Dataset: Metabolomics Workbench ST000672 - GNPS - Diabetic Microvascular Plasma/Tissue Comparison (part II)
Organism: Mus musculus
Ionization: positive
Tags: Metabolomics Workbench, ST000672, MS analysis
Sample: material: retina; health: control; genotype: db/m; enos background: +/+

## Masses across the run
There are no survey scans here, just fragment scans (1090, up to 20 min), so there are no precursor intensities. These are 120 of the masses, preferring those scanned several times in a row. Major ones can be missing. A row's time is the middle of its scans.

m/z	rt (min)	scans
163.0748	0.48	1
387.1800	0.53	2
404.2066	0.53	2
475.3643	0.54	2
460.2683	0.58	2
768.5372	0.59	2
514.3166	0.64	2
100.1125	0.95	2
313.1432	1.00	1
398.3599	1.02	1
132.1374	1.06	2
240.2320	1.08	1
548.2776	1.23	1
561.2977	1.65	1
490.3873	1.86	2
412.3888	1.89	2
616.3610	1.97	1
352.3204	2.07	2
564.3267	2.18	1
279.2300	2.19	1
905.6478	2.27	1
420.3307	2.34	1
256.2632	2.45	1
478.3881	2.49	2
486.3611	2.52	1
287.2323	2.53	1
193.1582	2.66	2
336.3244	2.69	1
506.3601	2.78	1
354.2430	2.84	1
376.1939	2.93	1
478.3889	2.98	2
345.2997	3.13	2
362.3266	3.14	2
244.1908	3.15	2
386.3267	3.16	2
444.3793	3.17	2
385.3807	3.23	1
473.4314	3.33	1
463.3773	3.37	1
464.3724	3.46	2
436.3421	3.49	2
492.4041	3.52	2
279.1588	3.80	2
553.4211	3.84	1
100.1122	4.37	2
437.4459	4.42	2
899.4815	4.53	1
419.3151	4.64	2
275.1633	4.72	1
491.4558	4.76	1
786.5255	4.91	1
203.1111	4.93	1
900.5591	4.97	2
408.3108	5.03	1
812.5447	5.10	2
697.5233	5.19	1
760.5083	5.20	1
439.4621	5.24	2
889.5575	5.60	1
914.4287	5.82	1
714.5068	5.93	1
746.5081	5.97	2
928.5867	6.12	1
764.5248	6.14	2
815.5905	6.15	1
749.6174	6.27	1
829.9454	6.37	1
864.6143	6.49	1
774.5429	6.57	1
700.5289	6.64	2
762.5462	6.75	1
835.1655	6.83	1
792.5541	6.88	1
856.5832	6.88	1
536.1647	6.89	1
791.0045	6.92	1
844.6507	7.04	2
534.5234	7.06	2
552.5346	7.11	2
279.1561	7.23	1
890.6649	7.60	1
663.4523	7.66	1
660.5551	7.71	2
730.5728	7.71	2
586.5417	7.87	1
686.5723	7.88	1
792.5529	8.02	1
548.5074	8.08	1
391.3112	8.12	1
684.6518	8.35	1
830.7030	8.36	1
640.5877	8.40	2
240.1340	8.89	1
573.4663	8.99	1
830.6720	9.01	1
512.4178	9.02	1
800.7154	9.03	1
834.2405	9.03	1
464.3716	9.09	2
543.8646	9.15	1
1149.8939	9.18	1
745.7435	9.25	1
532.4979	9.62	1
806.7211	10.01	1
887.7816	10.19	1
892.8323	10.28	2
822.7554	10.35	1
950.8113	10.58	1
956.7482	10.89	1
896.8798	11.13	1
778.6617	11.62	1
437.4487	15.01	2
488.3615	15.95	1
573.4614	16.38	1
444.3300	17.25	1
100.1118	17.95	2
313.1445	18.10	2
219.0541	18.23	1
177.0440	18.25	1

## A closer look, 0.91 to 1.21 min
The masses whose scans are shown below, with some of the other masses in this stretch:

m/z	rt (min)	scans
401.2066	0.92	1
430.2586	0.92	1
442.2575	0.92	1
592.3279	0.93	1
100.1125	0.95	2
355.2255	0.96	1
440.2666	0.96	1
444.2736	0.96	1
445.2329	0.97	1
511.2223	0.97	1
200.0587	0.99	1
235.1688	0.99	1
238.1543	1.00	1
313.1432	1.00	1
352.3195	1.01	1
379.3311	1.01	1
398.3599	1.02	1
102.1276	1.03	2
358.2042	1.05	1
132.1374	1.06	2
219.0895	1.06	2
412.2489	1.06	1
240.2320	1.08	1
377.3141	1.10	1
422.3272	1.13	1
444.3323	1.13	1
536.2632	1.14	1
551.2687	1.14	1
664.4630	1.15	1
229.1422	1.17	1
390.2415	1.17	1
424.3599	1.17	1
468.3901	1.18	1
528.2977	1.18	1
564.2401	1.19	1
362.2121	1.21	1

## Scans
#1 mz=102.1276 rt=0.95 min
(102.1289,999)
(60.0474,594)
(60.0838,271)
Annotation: Ion formula probably C6H16N+.

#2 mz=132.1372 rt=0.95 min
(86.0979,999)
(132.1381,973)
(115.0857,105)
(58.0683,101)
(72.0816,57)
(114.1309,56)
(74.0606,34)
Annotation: By mass alone: 72.0816 C4H10N+.

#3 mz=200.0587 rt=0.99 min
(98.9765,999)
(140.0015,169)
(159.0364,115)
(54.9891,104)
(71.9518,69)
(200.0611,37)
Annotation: Probably not a sample metabolite as such: calcium adduct ion, CaC7H14NO3+.

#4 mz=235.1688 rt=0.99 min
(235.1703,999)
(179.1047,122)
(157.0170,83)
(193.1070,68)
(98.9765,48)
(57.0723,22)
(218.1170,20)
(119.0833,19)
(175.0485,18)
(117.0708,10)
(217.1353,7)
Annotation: Ion formula probably C15H23O2+. This scan alone may not settle the call.

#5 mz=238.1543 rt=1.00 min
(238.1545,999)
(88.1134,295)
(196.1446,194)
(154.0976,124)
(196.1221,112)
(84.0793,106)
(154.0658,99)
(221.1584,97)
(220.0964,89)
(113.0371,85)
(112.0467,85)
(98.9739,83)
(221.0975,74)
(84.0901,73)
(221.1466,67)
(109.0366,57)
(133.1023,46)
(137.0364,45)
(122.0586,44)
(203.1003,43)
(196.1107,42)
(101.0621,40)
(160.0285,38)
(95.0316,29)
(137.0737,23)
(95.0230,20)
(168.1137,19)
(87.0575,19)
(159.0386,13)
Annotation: Mass differences fit C2H2O to 196.1446. By mass alone: 133.1023 C10H13+.

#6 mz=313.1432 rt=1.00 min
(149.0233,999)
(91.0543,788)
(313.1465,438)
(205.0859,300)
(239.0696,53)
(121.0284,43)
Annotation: Likely Benzyl butyl phthalate, CCCCOC(=O)c1ccccc1C(=O)OCc1ccccc1 or a close isomer (C19H20O4, [M+H]+).
Possible structures for C19H20O4 [M+H]+ (probability): Benzyl butyl phthalate, CCCCOC(=O)c1ccccc1C(=O)OCc1ccccc1, p=0.45 | something else, p=0.55
Peak formulas, by exact mass: 91.0543 C7H7+ | 121.0284 C7H5O2+ | 149.0233 C8H5O3+ | 205.0859 C12H13O3+ | 239.0696 C15H11O3+ loss of C4H10O | 313.1465 precursor

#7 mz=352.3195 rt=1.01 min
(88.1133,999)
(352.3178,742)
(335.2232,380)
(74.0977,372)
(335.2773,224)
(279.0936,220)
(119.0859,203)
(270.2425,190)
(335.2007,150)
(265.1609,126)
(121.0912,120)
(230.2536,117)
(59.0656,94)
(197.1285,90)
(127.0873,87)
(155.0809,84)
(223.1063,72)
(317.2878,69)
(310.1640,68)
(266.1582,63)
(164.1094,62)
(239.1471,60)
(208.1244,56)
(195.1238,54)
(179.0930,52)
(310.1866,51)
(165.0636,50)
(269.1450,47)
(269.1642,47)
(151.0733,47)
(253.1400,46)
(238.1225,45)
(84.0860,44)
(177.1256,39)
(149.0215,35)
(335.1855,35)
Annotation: By mass alone: 127.0873 C6H11N2O+, 119.0859 C9H11+.

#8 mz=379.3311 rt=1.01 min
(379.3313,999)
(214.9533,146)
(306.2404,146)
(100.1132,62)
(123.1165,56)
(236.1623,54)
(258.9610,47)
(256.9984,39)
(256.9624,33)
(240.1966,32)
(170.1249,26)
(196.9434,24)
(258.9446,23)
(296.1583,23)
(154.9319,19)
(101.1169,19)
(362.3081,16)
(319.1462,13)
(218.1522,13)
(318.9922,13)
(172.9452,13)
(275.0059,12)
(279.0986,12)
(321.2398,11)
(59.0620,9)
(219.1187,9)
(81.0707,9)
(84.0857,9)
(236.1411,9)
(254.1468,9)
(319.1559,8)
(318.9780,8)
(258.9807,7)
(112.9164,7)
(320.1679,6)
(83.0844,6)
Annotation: By mass alone: 123.1165 C9H15+, 100.1132 C6H14N+, 81.0707 C6H9+.

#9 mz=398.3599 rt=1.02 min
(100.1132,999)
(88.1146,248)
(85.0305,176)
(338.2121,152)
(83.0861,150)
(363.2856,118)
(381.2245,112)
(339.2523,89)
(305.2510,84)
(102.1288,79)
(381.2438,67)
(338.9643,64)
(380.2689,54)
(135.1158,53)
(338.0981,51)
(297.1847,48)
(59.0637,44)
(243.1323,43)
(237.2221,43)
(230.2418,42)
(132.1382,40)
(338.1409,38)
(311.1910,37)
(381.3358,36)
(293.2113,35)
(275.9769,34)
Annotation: Ion formula probably C24H48NO3+. This scan alone may not settle the call.
Peak formulas, by exact mass: 83.0861 C6H11+ | 100.1132 C6H14N+ | 102.1288 C6H16N+ | 237.2221 C16H29O+

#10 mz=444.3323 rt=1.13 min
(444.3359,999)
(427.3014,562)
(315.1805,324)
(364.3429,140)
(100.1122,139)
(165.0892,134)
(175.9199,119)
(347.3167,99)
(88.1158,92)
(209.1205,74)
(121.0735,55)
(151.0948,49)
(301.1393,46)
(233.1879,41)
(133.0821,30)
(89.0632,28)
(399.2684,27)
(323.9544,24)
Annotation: Ion formula C24H46NO6+; adduct and structure open. This scan alone may not settle the call.

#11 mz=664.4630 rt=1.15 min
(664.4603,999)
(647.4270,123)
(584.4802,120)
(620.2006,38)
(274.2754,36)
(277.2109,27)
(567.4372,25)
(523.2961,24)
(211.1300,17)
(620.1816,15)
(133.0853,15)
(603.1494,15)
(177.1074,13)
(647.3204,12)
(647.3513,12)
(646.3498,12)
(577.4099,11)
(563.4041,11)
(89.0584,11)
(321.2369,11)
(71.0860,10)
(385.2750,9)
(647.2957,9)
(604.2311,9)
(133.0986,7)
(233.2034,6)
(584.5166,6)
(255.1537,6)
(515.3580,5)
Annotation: Ion formula C34H66NO11+; adduct and structure open. This scan alone may not settle the call.

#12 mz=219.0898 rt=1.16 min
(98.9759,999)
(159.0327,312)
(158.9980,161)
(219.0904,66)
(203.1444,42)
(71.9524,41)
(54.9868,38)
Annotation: Likely metal adduct ion.

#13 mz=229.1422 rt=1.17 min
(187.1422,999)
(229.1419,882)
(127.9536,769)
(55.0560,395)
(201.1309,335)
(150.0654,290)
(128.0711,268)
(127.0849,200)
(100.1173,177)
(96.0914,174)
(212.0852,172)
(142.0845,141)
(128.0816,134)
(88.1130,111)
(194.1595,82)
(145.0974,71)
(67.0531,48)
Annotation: By mass alone: 128.0816 C5H10N3O+, 88.1130 C5H14N+.

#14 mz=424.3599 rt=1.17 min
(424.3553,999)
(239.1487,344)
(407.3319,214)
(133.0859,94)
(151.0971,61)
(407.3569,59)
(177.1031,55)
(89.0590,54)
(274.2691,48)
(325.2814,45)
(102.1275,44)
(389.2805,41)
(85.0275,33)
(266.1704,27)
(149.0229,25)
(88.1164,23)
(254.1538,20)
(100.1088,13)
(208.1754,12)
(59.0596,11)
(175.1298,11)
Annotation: Mass differences fit NH3 to 407.3319. By mass alone: 102.1275 C6H16N+, 89.0590 C4H9O2+. Possible markers: 89.0590 (polyethylene glycol unit).

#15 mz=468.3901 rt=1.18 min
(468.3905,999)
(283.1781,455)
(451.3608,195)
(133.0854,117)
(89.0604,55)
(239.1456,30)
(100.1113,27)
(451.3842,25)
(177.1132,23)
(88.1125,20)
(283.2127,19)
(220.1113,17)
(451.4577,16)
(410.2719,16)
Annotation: Ion formula C24H54NO7+; adduct and structure open.

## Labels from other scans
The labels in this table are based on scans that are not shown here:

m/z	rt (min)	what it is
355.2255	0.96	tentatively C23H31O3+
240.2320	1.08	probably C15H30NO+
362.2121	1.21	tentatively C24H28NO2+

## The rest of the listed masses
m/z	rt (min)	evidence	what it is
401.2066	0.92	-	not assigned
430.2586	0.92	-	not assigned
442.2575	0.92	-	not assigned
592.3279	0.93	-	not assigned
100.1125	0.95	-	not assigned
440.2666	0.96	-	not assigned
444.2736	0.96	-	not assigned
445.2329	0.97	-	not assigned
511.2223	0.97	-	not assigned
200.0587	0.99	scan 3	probably a calcium adduct ion
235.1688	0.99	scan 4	tentatively C15H23O2+
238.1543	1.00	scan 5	not assigned
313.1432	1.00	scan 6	likely Benzyl butyl phthalate or an isomer, C19H20O4 [M+H]+, usually a lab contaminant
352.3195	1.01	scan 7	not assigned
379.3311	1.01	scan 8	not assigned
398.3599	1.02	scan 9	tentatively C24H48NO3+
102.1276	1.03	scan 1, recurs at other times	tentatively C6H16N+ (perhaps background, or a peak's tail)
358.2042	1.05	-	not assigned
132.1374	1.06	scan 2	not assigned
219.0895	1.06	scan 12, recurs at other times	probably a metal adduct ion (perhaps background, or a peak's tail)
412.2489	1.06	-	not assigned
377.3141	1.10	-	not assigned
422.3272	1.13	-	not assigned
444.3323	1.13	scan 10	probably C24H46NO6+
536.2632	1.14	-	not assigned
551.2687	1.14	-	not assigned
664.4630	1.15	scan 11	probably C34H66NO11+
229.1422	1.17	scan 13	not assigned
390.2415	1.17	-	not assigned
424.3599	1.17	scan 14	not assigned
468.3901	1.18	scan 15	probably C24H54NO7+
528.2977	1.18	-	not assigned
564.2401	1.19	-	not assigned